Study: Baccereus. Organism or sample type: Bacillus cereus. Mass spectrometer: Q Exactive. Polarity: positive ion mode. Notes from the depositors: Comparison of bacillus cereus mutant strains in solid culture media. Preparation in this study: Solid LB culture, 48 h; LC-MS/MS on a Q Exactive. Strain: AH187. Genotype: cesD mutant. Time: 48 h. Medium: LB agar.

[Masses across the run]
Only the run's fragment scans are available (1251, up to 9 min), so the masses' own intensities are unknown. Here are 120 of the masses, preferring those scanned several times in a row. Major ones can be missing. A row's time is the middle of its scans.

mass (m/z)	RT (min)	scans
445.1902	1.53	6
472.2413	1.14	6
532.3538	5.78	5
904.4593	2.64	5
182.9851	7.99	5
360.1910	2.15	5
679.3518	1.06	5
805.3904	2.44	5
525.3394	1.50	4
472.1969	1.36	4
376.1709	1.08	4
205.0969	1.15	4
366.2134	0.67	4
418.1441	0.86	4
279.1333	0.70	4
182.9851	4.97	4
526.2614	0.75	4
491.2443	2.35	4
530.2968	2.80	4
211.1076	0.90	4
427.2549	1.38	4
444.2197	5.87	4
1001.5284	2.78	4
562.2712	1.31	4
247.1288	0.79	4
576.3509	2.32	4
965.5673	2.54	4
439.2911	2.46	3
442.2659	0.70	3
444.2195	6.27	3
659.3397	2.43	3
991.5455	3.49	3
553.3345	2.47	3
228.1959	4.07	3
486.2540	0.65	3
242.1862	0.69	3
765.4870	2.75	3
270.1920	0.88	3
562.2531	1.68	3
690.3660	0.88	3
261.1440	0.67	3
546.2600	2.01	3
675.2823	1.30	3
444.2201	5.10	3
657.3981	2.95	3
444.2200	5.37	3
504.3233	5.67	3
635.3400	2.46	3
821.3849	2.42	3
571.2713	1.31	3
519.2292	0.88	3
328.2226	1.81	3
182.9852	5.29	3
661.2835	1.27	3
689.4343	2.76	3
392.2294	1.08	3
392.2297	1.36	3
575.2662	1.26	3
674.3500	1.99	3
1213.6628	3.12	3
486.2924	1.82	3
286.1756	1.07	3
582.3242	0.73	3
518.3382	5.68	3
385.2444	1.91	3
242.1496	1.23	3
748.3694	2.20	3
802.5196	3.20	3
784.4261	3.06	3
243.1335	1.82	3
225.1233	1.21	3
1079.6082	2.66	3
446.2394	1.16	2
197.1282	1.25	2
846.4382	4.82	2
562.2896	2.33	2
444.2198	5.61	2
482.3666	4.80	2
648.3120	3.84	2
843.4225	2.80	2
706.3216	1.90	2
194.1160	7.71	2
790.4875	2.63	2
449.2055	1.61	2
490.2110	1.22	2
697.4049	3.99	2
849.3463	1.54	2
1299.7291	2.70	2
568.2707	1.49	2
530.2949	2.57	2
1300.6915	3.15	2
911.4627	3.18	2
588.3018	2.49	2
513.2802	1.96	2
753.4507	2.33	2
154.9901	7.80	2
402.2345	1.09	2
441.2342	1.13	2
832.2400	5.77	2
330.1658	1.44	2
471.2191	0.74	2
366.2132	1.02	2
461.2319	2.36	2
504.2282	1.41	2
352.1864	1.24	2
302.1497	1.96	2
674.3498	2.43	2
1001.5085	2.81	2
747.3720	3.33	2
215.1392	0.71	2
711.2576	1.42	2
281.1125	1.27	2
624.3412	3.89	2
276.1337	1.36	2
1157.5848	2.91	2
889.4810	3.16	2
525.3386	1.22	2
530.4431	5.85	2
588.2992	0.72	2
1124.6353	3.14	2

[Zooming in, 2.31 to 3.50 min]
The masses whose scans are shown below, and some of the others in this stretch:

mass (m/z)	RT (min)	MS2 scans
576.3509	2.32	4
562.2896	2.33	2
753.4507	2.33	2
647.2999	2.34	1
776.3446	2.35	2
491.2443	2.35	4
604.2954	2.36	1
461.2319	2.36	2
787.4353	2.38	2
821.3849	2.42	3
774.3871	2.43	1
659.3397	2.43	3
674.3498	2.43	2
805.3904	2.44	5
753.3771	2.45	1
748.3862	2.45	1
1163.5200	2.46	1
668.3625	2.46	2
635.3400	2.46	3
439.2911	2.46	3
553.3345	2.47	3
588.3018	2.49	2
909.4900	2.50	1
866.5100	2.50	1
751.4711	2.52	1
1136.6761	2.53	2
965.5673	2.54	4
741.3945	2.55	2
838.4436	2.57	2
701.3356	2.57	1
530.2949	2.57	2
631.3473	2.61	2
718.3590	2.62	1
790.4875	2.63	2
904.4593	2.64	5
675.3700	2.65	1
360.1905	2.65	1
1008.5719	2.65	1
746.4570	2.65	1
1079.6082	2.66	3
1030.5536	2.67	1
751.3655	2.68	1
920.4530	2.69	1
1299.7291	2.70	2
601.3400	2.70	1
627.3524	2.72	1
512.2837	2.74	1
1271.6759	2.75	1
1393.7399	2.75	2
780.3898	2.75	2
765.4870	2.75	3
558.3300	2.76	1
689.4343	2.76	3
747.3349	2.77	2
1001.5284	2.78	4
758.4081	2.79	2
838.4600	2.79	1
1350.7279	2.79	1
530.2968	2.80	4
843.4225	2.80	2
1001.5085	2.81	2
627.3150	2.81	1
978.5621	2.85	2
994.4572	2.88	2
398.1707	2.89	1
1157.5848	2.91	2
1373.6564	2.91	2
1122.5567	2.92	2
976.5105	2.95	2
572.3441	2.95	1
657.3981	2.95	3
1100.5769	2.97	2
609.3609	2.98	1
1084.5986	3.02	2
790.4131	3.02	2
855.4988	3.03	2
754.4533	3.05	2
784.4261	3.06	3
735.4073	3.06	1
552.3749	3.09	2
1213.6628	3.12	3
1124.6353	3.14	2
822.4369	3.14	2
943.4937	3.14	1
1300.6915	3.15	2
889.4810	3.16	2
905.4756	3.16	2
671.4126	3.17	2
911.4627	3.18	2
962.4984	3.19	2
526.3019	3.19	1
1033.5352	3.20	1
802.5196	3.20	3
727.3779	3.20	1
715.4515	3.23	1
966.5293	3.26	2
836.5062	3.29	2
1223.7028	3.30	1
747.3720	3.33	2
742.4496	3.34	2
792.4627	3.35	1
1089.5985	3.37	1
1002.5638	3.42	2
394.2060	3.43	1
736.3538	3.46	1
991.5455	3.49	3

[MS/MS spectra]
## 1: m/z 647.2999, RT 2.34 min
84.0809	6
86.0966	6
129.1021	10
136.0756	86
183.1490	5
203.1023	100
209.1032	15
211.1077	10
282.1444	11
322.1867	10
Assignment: Best ion formula, uncertain: C30H43N6O10+.
Peaks:
  m/z 84.0809 C5H10N+
  m/z 86.0966 C5H12N+
  m/z 129.1021 C6H13N2O+
  m/z 136.0756 C8H10NO+
  m/z 183.1490 C10H19N2O+
  m/z 203.1023 C8H15N2O4+
  m/z 209.1032 C9H13N4O2+
  m/z 211.1077 C10H15N2O3+
  m/z 282.1444 C13H20N3O4+

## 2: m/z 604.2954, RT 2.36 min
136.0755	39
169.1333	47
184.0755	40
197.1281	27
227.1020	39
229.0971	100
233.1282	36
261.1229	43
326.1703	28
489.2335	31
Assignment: Not annotated.

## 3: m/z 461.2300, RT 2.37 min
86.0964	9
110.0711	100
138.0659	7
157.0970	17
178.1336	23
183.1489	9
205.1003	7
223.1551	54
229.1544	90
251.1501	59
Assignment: Low-mass fragments fit 86.0964 C5H12N+.

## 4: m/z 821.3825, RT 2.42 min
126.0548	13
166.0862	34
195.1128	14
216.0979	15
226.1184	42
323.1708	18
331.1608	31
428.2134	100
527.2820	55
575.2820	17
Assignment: No annotation.

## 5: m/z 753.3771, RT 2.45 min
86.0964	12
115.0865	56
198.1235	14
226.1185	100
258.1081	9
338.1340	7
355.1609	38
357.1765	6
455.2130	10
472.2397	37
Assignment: Likely formula C33H52N8O12 ([M+H]+, ion C33H53N8O12+).
Peaks:
  m/z 86.0964 C5H12N+
  m/z 115.0865 C5H11N2O+
  m/z 198.1235 C9H16N3O2+
  m/z 226.1185 C10H16N3O3+

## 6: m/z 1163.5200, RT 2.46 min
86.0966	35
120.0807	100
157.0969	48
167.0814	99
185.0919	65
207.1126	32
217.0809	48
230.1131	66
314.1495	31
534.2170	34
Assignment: Low-mass fragments fit 120.0807 C8H10N+, 86.0966 C5H12N+.

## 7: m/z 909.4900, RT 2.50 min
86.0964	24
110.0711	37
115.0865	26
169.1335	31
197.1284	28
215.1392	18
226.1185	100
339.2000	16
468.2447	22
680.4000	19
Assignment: Low-mass fragments fit 115.0865 C5H11N2O+, 86.0964 C5H12N+.

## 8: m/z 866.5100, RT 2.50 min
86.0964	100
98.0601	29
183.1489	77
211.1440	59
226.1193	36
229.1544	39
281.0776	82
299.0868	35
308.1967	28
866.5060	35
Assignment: Low-mass fragments fit 98.0601 C5H8NO+, 86.0964 C5H12N+.

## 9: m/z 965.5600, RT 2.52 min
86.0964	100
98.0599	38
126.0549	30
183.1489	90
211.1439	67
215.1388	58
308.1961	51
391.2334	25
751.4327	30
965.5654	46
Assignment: Best ion formula, uncertain: C45H77N10O13+.
Peaks:
  m/z 86.0964 C5H12N+
  m/z 98.0599 C5H8NO+
  m/z 126.0549 C6H8NO2+
  m/z 183.1489 C10H19N2O+
  m/z 211.1439 C11H19N2O2+
  m/z 215.1388 C10H19N2O3+
  m/z 308.1961 C16H26N3O3+
  m/z 965.5654 precursor

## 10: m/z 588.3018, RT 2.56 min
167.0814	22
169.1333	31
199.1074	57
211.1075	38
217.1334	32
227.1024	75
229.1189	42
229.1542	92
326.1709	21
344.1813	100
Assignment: Likely formula C29H41N5O8 ([M+H]+, ion C29H42N5O8+).
Peaks:
  m/z 167.0814 C8H11N2O2+
  m/z 169.1333 C9H17N2O+
  m/z 199.1074 C9H15N2O3+
  m/z 211.1075 C10H15N2O3+
  m/z 217.1334 C13H17N2O+
  m/z 227.1024 C10H15N2O4+
  m/z 229.1189 C10H17N2O4+
  m/z 229.1542 C11H21N2O3+
  m/z 326.1709 C15H24N3O5+
  m/z 344.1813 C15H26N3O6+
Chance of each structure for C29H41N5O8 [M+H]+:
  CC(C)C(NC(=O)C(CCC(=O)O)NC(=O)C1CCCN1C(=O)C(Cc1ccccc1)NC(=O)C1CCCN1)C(=O)O (in silico): 22%
  other: 78%

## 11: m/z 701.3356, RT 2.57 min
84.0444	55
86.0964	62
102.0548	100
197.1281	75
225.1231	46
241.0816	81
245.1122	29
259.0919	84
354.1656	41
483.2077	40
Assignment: Low-mass fragments fit 102.0548 C4H8NO2+, 86.0964 C5H12N+, 84.0444 C4H6NO+.

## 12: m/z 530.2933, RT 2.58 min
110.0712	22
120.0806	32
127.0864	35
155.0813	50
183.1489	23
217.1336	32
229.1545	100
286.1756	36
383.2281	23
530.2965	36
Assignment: Likely formula C27H39N5O6 ([M+H]+, ion C27H40N5O6+). Likely class: Polypeptides. A better scan would help confirm this.
Peaks:
  m/z 110.0712 C5H8N3+
  m/z 120.0806 C8H10N+
  m/z 127.0864 C6H11N2O+
  m/z 155.0813 C7H11N2O2+
  m/z 183.1489 C10H19N2O+
  m/z 217.1336 C13H17N2O+
  m/z 229.1545 C11H21N2O3+
  m/z 286.1756 C13H24N3O4+
  m/z 383.2281 C18H31N4O5+
  m/z 530.2965 precursor
Chance of each structure for C27H39N5O6 [M+H]+:
  CCC(C)C(NC(=O)C1CCCN1C(=O)CNC(=O)C1CCCN1C(=O)C(N)Cc1ccccc1)C(=O)O: 29%
  CC(C)CC(NC(=O)C1CCCN1C(=O)CNC(=O)C1CCCN1C(=O)C(N)Cc1ccccc1)C(=O)O (in silico): 6%
  other: 65%

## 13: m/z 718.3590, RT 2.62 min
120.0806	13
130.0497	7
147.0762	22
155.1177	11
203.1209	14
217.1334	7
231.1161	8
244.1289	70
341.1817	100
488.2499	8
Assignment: Tentatively CSCCC(NC(=O)C(N)C(C)C)C(=O)NC(Cc1ccccc1)C(=O)N1CCCC1C(=O)N1CCCC1C(=O)NC(CCC(N)=O)C(=O)O or a related isomer (C34H51N7O8S, [M+H]+). Likely class: Polypeptides.
Peaks:
  m/z 120.0806 C8H10N+
  m/z 130.0497 C5H8NO3+
  m/z 147.0762 C5H11N2O3+
  m/z 155.1177 C8H15N2O+
  m/z 203.1209 C9H19N2OS+
  m/z 217.1334 C13H17N2O+
  m/z 341.1817 C15H25N4O5+

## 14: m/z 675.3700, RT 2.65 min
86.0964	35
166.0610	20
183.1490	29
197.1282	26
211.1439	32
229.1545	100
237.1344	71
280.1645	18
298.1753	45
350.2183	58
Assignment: Best ion formula, uncertain: C30H55N6O9S+.
Peaks:
  m/z 86.0964 C5H12N+
  m/z 166.0610 C7H8N3O2+
  m/z 183.1490 C10H19N2O+
  m/z 197.1282 C10H17N2O2+
  m/z 211.1439 C11H19N2O2+
  m/z 229.1545 C11H21N2O3+
  m/z 280.1645 C14H22N3O3+
  m/z 298.1753 C14H24N3O4+

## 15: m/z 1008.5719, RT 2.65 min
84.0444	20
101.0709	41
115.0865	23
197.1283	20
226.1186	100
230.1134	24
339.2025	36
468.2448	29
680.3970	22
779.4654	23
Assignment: Tentatively CCC(C)C(NC(=O)C(CCC(=O)O)NC(=O)C(CC(C)C)NC(=O)C(CCC(N)=O)NC(=O)C1CCCN1C(=O)C(N)C(C)C)C(=O)NC(C(=O)N1CCCC1C(=O)NC(CC(N)=O)C(=O)O)C(C)C or a related isomer (C46H77N11O14, [M+H]+).
Peaks:
  m/z 84.0444 C4H6NO+
  m/z 101.0709 C4H9N2O+
  m/z 115.0865 C5H11N2O+
  m/z 197.1283 C10H17N2O2+
  m/z 226.1186 C10H16N3O3+
Chance of each structure for C46H77N11O14 [M+H]+:
  CCC(C)C(NC(=O)C(CCC(=O)O)NC(=O)C(CC(C)C)NC(=O)C(CCC(N)=O)NC(=O)C1CCCN1C(=O)C(N)C(C)C)C(=O)NC(C(=O)N1CCCC1C(=O)NC(CC(N)=O)C(=O)O)C(C)C: 24%
  other: 76%

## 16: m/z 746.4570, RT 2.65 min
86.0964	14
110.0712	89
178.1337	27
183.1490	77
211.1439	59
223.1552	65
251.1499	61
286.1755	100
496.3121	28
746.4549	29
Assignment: Best ion formula, uncertain: C36H60N9O8+.
Peaks:
  m/z 86.0964 C5H12N+
  m/z 110.0712 C5H8N3+
  m/z 178.1337 C10H16N3+
  m/z 183.1490 C10H19N2O+
  m/z 211.1439 C11H19N2O2+
  m/z 223.1552 C11H19N4O+
  m/z 746.4549 precursor

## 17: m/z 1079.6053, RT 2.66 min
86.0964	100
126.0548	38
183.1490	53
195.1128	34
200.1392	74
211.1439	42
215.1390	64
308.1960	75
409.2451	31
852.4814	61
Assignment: Tentatively CCC(C)C(NC(=O)C(N)CC(N)=O)C(=O)N1CCCC1C(=O)N1CCCC1C(=O)NC(CC(C)C)C(=O)NC(C(=O)NC(CCC(N)=O)C(=O)NC(C(=O)N1CCCC1C(=O)NC(C(=O)O)C(C)C)C(C)O)C(C)O or a related isomer (C49H82N12O15, [M+H]+).
Peaks:
  m/z 86.0964 C5H12N+
  m/z 126.0548 C6H8NO2+
  m/z 183.1490 C10H19N2O+
  m/z 195.1128 C10H15N2O2+
  m/z 200.1392 C9H18N3O2+
  m/z 211.1439 C11H19N2O2+
  m/z 215.1390 C10H19N2O3+
  m/z 308.1960 C16H26N3O3+
Chance of each structure for C49H82N12O15 [M+H]+:
  CCC(C)C(NC(=O)C(N)CC(N)=O)C(=O)N1CCCC1C(=O)N1CCCC1C(=O)NC(CC(C)C)C(=O)NC(C(=O)NC(CCC(N)=O)C(=O)NC(C(=O)N1CCCC1C(=O)NC(C(=O)O)C(C)C)C(C)O)C(C)O: 29%
  other: 71%

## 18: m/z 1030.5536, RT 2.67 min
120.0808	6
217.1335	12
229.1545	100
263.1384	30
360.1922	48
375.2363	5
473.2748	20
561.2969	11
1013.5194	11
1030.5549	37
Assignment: Comes out with scan 15, and the two masses fit one molecule, C46H77N11O14, as [M+H]+ there and [M+Na]+ here. Tentatively CCC(C)C(NC(=O)C(CCC(=O)O)NC(=O)C(CC(C)C)NC(=O)C(CCC(N)=O)NC(=O)C1CCCN1C(=O)C(N)C(C)C)C(=O)NC(C(=O)N1CCCC1C(=O)NC(CC(N)=O)C(=O)O)C(C)C or a related isomer (C46H77N11O14, [M+Na]+). This ion alone may not settle the call.
Peaks:
  m/z 120.0808 C8H10N+
  m/z 217.1335 C13H17N2O+
  m/z 229.1545 C11H21N2O3+
  m/z 263.1384 C14H19N2O3+
  m/z 1030.5549 precursor

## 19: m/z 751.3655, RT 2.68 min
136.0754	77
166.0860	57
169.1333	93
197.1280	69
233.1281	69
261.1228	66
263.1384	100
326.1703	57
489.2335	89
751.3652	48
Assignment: Likely CC(C)C(NC(=O)C1CCCN1C(=O)C(N)Cc1ccc(O)cc1)C(=O)NC(CCC(=O)O)C(=O)N1CCCC1C(=O)NC(Cc1ccccc1)C(=O)O or a close isomer (C38H50N6O10, [M+H]+). Likely class: Carboxylic acids and derivatives.
Peaks:
  m/z 136.0754 C8H10NO+
  m/z 166.0860 C9H12NO2+
  m/z 169.1333 C9H17N2O+
  m/z 197.1280 C10H17N2O2+
  m/z 233.1281 C13H17N2O2+
  m/z 261.1228 C14H17N2O3+
  m/z 263.1384 C14H19N2O3+
  m/z 326.1703 C15H24N3O5+
  m/z 489.2335 C24H33N4O7+
  m/z 751.3652 precursor

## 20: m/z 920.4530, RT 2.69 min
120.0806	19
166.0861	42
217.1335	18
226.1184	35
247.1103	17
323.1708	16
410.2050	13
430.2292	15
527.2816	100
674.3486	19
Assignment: Best ion formula, uncertain: C45H62N9O12+. This ion alone may not settle the call.
Peaks:
  m/z 120.0806 C8H10N+
  m/z 166.0861 C9H12NO2+
  m/z 217.1335 C13H17N2O+
  m/z 226.1184 C10H16N3O3+

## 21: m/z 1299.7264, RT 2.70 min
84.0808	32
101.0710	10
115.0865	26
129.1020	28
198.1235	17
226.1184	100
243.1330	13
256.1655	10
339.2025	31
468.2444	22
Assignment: Low-mass fragments fit 115.0865 C5H11N2O+, 101.0710 C4H9N2O+, 84.0808 C5H10N+.

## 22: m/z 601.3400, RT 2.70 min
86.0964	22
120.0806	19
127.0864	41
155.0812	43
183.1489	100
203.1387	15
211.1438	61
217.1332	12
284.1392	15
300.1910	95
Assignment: Low-mass fragments fit 120.0806 C8H10N+, 86.0964 C5H12N+.

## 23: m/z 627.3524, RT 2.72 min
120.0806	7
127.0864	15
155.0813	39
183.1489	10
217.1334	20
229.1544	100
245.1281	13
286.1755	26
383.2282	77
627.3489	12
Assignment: Likely Isoleucine, L-prolyl-phenylalanyl-prolylglycyl-prolyl-, CCC(C)C(NC(=O)C1CCCN1C(=O)CNC(=O)C1CCCN1C(=O)C(Cc1ccccc1)NC(=O)C1CCCN1)C(=O)O or a close isomer (C32H46N6O7, [M+H]+). Likely class: Polypeptides.
Peaks:
  m/z 120.0806 C8H10N+
  m/z 127.0864 C6H11N2O+
  m/z 155.0813 C7H11N2O2+
  m/z 183.1489 C10H19N2O+
  m/z 217.1334 C13H17N2O+
  m/z 229.1544 C11H21N2O3+
  m/z 245.1281 C14H17N2O2+
  m/z 286.1755 C13H24N3O4+
  m/z 383.2282 C18H31N4O5+
  m/z 627.3489 precursor

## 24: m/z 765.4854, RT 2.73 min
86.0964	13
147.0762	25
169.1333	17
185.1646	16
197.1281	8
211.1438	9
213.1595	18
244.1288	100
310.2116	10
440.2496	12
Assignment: Likely formula C37H64N8O9 ([M+H]+, ion C37H65N8O9+).
Peaks:
  m/z 86.0964 C5H12N+
  m/z 147.0762 C5H11N2O3+
  m/z 169.1333 C9H17N2O+
  m/z 185.1646 C10H21N2O+
  m/z 197.1281 C10H17N2O2+
  m/z 211.1438 C11H19N2O2+
  m/z 213.1595 C11H21N2O2+
  m/z 310.2116 C16H28N3O3+
  m/z 440.2496 C20H34N5O6+

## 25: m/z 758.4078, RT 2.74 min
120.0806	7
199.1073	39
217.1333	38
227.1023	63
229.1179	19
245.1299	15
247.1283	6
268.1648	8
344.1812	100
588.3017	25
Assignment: Likely formula C37H55N7O10 ([M+H]+, ion C37H56N7O10+). Likely class: Carboxylic acids and derivatives.
Peaks:
  m/z 120.0806 C8H10N+
  m/z 199.1073 C9H15N2O3+
  m/z 217.1333 C13H17N2O+
  m/z 229.1179 C10H17N2O4+
  m/z 247.1283 C10H19N2O5+
  m/z 268.1648 C13H22N3O3+
  m/z 588.3017 C29H42N5O8+
Chance of each structure for C37H55N7O10 [M+H]+:
  CC(NC(=O)C(N)C(C)C)C(=O)N1CCCC1C(=O)NC(Cc1ccccc1)C(=O)N1CCCC1C(=O)NC(CCC(=O)O)C(=O)NC(C(=O)O)C(C)C (in silico): 22%
  other: 78%

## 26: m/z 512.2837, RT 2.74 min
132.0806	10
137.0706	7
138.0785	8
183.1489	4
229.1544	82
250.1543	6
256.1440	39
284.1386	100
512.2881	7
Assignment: Best ion formula, uncertain: C27H38N5O5+.
Peaks:
  m/z 132.0806 C9H10N+
  m/z 137.0706 C7H9N2O+
  m/z 183.1489 C10H19N2O+
  m/z 229.1544 C11H21N2O3+
  m/z 250.1543 C13H20N3O2+
  m/z 256.1440 C15H18N3O+
  m/z 284.1386 C16H18N3O2+
  m/z 512.2881 precursor

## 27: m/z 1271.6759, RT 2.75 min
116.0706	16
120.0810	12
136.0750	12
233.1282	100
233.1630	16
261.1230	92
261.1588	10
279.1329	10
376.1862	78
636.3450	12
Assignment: Likely formula C34H45N5O7 ([2M+H]+, ion C68H91N10O14+). This ion alone may not settle the call.
Peaks:
  m/z 116.0706 C5H10NO2+
  m/z 120.0810 C8H10N+
  m/z 136.0750 C8H10NO+
  m/z 233.1282 C13H17N2O2+
  m/z 261.1230 C14H17N2O3+
  m/z 261.1588 C15H21N2O2+
  m/z 279.1329 C14H19N2O4+

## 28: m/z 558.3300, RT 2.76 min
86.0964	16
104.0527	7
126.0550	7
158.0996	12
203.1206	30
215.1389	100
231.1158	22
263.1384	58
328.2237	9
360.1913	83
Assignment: Best ion formula, uncertain: C29H44N5O6+. This ion alone may not settle the call.
Peaks:
  m/z 86.0964 C5H12N+
  m/z 126.0550 C6H8NO2+
  m/z 215.1389 C10H19N2O3+
  m/z 231.1158 C18H15+
  m/z 263.1384 C14H19N2O3+
  m/z 328.2237 C16H30N3O4+
  m/z 360.1913 C19H26N3O4+

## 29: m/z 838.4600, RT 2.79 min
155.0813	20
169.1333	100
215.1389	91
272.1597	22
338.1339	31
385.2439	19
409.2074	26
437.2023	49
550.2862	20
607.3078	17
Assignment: Likely formula C38H60N8O12 ([M+NH4]+, ion C38H64N9O12+). Likely class: Polypeptides.
Peaks:
  m/z 155.0813 C7H11N2O2+
  m/z 169.1333 C9H17N2O+
  m/z 215.1389 C10H19N2O3+
  m/z 272.1597 C12H22N3O4+
Chance of each structure for C38H60N8O12 [M+NH4]+:
  CC(C)CC(NC(=O)C(NC(=O)C1CCCN1C(=O)C(CCC(=O)O)NC(=O)C1CCC(=O)N1)C(C)C)C(=O)NCC(=O)N1CCCC1C(=O)NC(C(=O)O)C(C)C (in silico): 8%
  CCC(C)C(NC(=O)C(NC(=O)C1CCCN1C(=O)C(CCC(=O)O)NC(=O)C1CCC(=O)N1)C(C)C)C(=O)NCC(=O)N1CCCC1C(=O)NC(C(=O)O)C(C)C (in silico): 5%
  other: 87%

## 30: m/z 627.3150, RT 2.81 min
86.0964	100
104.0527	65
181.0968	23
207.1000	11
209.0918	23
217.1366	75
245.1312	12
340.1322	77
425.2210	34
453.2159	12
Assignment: Likely formula C28H46N6O8S ([M+H]+, ion C28H47N6O8S+).
Peaks:
  m/z 86.0964 C5H12N+
  m/z 104.0527 C4H10NS+
  m/z 181.0968 C9H13N2O2+
  m/z 207.1000 C10H13N3O2+•
  m/z 209.0918 C10H13N2O3+
  m/z 217.1366 C10H21N2OS+
  m/z 453.2159 C21H33N4O5S+

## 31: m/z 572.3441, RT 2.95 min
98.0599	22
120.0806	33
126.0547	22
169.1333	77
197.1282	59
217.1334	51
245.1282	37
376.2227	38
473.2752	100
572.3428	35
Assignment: Tentatively CC(C)CC(NC(=O)C(Cc1ccccc1)NC(=O)C1CCCN1C(=O)C1CCCN1C(=O)C(N)C(C)C)C(=O)O or a related isomer (C30H45N5O6, [M+H]+). Likely class: Polypeptides.
Peaks:
  m/z 98.0599 C5H8NO+
  m/z 120.0806 C8H10N+
  m/z 126.0547 C6H8NO2+
  m/z 169.1333 C9H17N2O+
  m/z 197.1282 C10H17N2O2+
  m/z 217.1334 C13H17N2O+
  m/z 245.1282 C14H17N2O2+
  m/z 376.2227 C20H30N3O4+
  m/z 473.2752 C25H37N4O5+ loss of C5H9NO
  m/z 572.3428 precursor

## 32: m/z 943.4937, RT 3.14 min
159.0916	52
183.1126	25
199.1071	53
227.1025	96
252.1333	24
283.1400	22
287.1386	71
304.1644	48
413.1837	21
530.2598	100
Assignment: Likely formula C44H66N10O13 ([M+H]+, ion C44H67N10O13+). Likely class: Polypeptides.
Peaks:
  m/z 159.0916 C10H11N2+
  m/z 183.1126 C9H15N2O2+
  m/z 199.1071 C9H15N2O3+
  m/z 252.1333 C12H18N3O3+
  m/z 287.1386 C16H19N2O3+
  m/z 304.1644 C16H22N3O3+

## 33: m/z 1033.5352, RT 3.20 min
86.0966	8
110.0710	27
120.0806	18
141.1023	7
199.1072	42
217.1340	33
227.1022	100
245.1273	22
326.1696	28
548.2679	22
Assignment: Low-mass fragments fit 141.1023 C7H13N2O+, 120.0806 C8H10N+, 110.0710 C5H8N3+, 86.0966 C5H12N+.

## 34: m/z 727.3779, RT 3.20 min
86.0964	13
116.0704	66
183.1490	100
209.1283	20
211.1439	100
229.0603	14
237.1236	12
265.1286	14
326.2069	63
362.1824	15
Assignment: Low-mass fragments fit 116.0704 C5H10NO2+, 86.0964 C5H12N+.

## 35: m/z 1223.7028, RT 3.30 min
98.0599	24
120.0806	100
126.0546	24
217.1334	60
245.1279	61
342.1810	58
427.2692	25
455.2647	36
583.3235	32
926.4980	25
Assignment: Best ion formula, uncertain: C60H95N12O15+.
Peaks:
  m/z 98.0599 C5H8NO+
  m/z 120.0806 C8H10N+
  m/z 126.0546 C6H8NO2+
  m/z 217.1334 C13H17N2O+
  m/z 245.1279 C14H17N2O2+
  m/z 342.1810 C19H24N3O3+

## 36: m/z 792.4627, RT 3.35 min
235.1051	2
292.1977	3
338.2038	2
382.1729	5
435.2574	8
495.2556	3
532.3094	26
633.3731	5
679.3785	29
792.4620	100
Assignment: Likely formula C40H63N7O8 ([M+Na]+, ion C40H63N7NaO8+). Likely class: Polypeptides.
Peaks:
  m/z 235.1051 C10H16N2NaO3+
  m/z 792.4620 precursor

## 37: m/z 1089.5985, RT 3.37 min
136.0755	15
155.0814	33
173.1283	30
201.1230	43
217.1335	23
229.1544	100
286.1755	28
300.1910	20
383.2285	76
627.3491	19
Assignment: Likely formula C55H80N10O13 ([M+H]+, ion C55H81N10O13+).
Peaks:
  m/z 136.0755 C8H10NO+
  m/z 155.0814 C7H11N2O2+
  m/z 173.1283 C8H17N2O2+
  m/z 201.1230 C9H17N2O3+
  m/z 217.1335 C13H17N2O+
  m/z 229.1544 C11H21N2O3+
Chance of each structure for C55H80N10O13 [M+H]+:
  CCC(C)C(NC(=O)C1CCCN1C(=O)CNC(=O)C1CCCN1C(=O)C(Cc1ccccc1)NC(=O)C1CCCN1C(=O)C(Cc1ccc(O)cc1)NC(=O)C(NC(=O)C(CC(C)C)NC(=O)C(N)CO)C(C)C)C(=O)O: 49%
  other: 51%

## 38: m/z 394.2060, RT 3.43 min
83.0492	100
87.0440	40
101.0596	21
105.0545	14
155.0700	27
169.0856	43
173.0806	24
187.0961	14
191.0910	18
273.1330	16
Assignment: Likely formula C17H28O9 ([M+NH4]+, ion C17H32NO9+). Likely class: Carboxylic acids and derivatives.
Peaks:
  m/z 83.0492 C5H7O+
  m/z 87.0440 C4H7O2+
  m/z 101.0596 C5H9O2+
  m/z 105.0545 C4H9O3+
  m/z 155.0700 C8H11O3+
  m/z 169.0856 C9H13O3+
  m/z 173.0806 C8H13O4+
  m/z 187.0961 C9H15O4+
  m/z 191.0910 C8H15O5+
  m/z 273.1330 C13H21O6+
Chance of each structure for C17H28O9 [M+NH4]+:
  CCC(O)CC(=O)OC(C)CC(=O)OC(C)CC(=O)OC(C)CC(=O)O (in silico): 9%
  COC(=O)CC(C)OC(=O)CC(C)OC(=O)CC(C)OC(=O)CC(C)O (in silico): 3%
  other: 88%

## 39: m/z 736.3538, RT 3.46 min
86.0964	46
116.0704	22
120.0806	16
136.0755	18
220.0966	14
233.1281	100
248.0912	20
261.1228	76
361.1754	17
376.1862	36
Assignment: Likely formula C38H49N5O10 ([M+H]+, ion C38H50N5O10+). Likely class: Carboxylic acids and derivatives.
Peaks:
  m/z 86.0964 C5H12N+
  m/z 116.0704 C5H10NO2+
  m/z 120.0806 C8H10N+
  m/z 136.0755 C8H10NO+
  m/z 220.0966 C12H14NO3+
  m/z 233.1281 C13H17N2O2+
  m/z 248.0912 C13H14NO4+
  m/z 261.1228 C14H17N2O3+
  m/z 361.1754 C19H25N2O5+
  m/z 376.1862 C19H26N3O5+

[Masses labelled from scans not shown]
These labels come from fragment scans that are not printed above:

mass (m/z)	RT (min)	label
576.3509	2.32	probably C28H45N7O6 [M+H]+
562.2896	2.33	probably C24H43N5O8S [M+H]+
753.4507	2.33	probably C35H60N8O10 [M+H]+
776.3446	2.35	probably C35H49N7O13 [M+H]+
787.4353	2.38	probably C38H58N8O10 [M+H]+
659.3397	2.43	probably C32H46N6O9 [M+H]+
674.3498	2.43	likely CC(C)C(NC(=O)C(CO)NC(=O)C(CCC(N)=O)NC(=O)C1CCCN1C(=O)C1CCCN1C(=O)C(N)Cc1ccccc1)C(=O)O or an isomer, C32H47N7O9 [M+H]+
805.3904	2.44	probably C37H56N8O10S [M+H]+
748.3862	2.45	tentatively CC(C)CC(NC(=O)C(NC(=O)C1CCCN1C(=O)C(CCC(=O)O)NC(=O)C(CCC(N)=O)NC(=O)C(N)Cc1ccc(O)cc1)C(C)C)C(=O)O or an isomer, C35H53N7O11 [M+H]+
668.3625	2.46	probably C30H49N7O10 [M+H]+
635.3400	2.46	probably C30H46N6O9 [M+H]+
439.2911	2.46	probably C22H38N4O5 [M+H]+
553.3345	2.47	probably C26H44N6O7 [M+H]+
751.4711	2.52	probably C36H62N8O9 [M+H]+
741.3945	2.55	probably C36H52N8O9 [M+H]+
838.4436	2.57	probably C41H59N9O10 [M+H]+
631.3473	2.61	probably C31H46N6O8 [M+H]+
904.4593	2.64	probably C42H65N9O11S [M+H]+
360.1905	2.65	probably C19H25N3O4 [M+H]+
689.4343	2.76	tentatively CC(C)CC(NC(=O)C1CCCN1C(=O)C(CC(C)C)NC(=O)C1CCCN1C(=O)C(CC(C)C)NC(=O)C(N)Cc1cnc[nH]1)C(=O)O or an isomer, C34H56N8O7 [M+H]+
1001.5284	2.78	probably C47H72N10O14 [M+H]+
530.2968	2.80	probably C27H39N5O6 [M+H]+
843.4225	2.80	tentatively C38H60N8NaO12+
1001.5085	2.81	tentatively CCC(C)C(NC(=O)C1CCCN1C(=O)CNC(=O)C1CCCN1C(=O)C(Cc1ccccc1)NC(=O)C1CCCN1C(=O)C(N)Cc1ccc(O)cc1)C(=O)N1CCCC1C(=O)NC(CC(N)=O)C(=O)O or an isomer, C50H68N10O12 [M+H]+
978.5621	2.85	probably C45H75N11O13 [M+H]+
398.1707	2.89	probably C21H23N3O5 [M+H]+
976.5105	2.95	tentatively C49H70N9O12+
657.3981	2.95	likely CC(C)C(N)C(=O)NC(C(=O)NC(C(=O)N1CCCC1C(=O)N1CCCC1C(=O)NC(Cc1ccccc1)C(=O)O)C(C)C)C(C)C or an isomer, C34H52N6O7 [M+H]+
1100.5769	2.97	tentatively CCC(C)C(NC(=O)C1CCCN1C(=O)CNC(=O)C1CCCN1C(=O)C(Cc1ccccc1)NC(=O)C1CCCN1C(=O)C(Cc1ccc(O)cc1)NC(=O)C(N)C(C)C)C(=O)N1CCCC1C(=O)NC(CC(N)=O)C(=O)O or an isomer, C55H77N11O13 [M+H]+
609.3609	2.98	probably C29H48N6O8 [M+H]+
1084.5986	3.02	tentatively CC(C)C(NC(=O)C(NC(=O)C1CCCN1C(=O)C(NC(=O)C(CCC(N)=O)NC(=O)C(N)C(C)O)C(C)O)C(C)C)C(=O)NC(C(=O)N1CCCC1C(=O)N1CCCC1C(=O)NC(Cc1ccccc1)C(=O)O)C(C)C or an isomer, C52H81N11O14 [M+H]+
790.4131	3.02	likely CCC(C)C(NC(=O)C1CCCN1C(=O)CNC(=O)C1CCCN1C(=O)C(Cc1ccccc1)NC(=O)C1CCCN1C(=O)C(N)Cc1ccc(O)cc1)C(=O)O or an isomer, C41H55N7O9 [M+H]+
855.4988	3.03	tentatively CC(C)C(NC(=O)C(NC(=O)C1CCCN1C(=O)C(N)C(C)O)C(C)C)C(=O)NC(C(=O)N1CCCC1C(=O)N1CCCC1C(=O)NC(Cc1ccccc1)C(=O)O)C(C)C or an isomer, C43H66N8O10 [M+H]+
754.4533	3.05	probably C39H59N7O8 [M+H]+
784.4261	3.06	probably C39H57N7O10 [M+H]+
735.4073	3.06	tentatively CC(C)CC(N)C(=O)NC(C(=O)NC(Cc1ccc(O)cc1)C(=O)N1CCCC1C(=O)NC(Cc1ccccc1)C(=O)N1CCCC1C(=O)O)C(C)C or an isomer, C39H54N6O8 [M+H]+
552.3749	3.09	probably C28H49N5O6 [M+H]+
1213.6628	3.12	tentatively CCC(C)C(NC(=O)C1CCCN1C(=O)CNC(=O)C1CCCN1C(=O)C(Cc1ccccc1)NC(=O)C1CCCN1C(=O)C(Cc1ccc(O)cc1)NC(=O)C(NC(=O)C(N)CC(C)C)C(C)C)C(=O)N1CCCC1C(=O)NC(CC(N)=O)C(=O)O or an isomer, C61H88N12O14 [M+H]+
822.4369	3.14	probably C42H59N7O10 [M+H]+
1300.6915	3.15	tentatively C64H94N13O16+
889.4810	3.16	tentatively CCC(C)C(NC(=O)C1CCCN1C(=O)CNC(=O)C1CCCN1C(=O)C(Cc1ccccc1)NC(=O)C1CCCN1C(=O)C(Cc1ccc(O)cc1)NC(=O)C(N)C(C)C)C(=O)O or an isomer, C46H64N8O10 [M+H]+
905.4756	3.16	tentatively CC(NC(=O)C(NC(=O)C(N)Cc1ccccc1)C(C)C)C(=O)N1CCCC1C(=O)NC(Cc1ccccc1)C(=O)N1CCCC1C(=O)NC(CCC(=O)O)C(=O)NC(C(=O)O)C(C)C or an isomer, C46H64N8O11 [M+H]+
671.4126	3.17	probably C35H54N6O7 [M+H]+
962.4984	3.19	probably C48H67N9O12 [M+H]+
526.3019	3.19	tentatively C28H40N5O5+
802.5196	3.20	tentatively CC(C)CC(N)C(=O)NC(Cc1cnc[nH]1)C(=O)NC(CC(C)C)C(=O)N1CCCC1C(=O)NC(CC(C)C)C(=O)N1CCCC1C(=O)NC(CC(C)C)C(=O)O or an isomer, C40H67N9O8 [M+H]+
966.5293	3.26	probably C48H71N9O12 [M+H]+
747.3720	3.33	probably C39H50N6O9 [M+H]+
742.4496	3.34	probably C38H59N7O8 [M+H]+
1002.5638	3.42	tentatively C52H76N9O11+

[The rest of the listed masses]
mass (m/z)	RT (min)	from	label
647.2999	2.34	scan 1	tentatively C30H43N6O10+
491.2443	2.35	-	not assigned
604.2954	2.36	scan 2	not assigned
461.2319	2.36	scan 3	not assigned
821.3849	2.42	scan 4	not assigned
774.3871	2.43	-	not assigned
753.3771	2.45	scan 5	probably C33H52N8O12 [M+H]+
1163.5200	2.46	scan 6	not assigned
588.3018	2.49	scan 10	probably C29H41N5O8 [M+H]+
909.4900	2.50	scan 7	not assigned
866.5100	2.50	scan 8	not assigned
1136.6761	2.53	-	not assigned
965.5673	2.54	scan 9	tentatively C45H77N10O13+
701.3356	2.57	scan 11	not assigned
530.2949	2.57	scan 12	probably C27H39N5O6 [M+H]+
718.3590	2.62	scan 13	tentatively CSCCC(NC(=O)C(N)C(C)C)C(=O)NC(Cc1ccccc1)C(=O)N1CCCC1C(=O)N1CCCC1C(=O)NC(CCC(N)=O)C(=O)O or an isomer, C34H51N7O8S [M+H]+
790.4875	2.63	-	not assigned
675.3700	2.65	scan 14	tentatively C30H55N6O9S+
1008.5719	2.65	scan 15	tentatively CCC(C)C(NC(=O)C(CCC(=O)O)NC(=O)C(CC(C)C)NC(=O)C(CCC(N)=O)NC(=O)C1CCCN1C(=O)C(N)C(C)C)C(=O)NC(C(=O)N1CCCC1C(=O)NC(CC(N)=O)C(=O)O)C(C)C or an isomer, C46H77N11O14 [M+H]+
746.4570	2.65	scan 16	tentatively C36H60N9O8+
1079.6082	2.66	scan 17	tentatively CCC(C)C(NC(=O)C(N)CC(N)=O)C(=O)N1CCCC1C(=O)N1CCCC1C(=O)NC(CC(C)C)C(=O)NC(C(=O)NC(CCC(N)=O)C(=O)NC(C(=O)N1CCCC1C(=O)NC(C(=O)O)C(C)C)C(C)O)C(C)O or an isomer, C49H82N12O15 [M+H]+
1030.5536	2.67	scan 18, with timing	probably [M+Na]+ of the molecule that gives 1008.5719 (C46H77N11O14)
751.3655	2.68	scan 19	likely CC(C)C(NC(=O)C1CCCN1C(=O)C(N)Cc1ccc(O)cc1)C(=O)NC(CCC(=O)O)C(=O)N1CCCC1C(=O)NC(Cc1ccccc1)C(=O)O or an isomer, C38H50N6O10 [M+H]+
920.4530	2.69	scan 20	tentatively C45H62N9O12+
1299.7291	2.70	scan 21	not assigned
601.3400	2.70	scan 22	not assigned
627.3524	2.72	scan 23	likely Isoleucine, L-prolyl-phenylalanyl-prolylglycyl-prolyl- or an isomer, C32H46N6O7 [M+H]+
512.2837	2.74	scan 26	tentatively C27H38N5O5+
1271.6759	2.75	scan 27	probably C34H45N5O7 [2M+H]+
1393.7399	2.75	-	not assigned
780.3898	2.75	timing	probably [M+Na]+ of the molecule that gives 758.4081 (C37H55N7O10)
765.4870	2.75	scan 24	probably C37H64N8O9 [M+H]+
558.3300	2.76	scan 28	tentatively C29H44N5O6+
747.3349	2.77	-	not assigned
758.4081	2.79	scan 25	probably C37H55N7O10 [M+H]+
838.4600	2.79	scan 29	probably C38H60N8O12 [M+NH4]+
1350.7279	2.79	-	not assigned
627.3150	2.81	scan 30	probably C28H46N6O8S [M+H]+
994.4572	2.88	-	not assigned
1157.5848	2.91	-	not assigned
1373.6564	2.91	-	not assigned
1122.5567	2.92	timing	probably [M+Na]+ of the molecule that gives 1100.5769 (C55H77N11O13)
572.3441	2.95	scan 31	tentatively CC(C)CC(NC(=O)C(Cc1ccccc1)NC(=O)C1CCCN1C(=O)C1CCCN1C(=O)C(N)C(C)C)C(=O)O or an isomer, C30H45N5O6 [M+H]+
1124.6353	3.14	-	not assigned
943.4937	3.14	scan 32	probably C44H66N10O13 [M+H]+
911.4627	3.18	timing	probably [M+Na]+ of the molecule that gives 889.4810 (C46H64N8O10)
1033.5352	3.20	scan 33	not assigned
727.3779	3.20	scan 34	not assigned
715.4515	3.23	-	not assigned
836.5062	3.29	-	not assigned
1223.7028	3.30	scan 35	tentatively C60H95N12O15+
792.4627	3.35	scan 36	probably C40H63N7O8 [M+Na]+
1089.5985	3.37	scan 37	probably C55H80N10O13 [M+H]+
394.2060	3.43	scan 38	probably C17H28O9 [M+NH4]+
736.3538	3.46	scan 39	probably C38H49N5O10 [M+H]+
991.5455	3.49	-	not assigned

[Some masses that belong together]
- At 2.65 min, 2 masses probably come from one molecule, tentatively CCC(C)C(NC(=O)C(CCC(=O)O)NC(=O)C(CC(C)C)NC(=O)C(CCC(N)=O)NC(=O)C1CCCN1C(=O)C(N)C(C)C)C(=O)NC(C(=O)N1CCCC1C(=O)NC(CC(N)=O)C(=O)O)C(C)C or an isomer (C46H77N11O14): 1008.5719 [M+H]+ and 1030.5536 [M+Na]+.
- At 2.79 min, 2 masses probably come from one molecule, C37H55N7O10: 758.4081 [M+H]+ and 780.3898 [M+Na]+.
- At 2.97 min, 2 masses probably come from one molecule, tentatively CCC(C)C(NC(=O)C1CCCN1C(=O)CNC(=O)C1CCCN1C(=O)C(Cc1ccccc1)NC(=O)C1CCCN1C(=O)C(Cc1ccc(O)cc1)NC(=O)C(N)C(C)C)C(=O)N1CCCC1C(=O)NC(CC(N)=O)C(=O)O or an isomer (C55H77N11O13): 1100.5769 [M+H]+ and 1122.5567 [M+Na]+.
- At 3.16 min, 2 masses probably come from one molecule, tentatively CCC(C)C(NC(=O)C1CCCN1C(=O)CNC(=O)C1CCCN1C(=O)C(Cc1ccccc1)NC(=O)C1CCCN1C(=O)C(Cc1ccc(O)cc1)NC(=O)C(N)C(C)C)C(=O)O or an isomer (C46H64N8O10): 889.4810 [M+H]+ and 911.4627 [M+Na]+.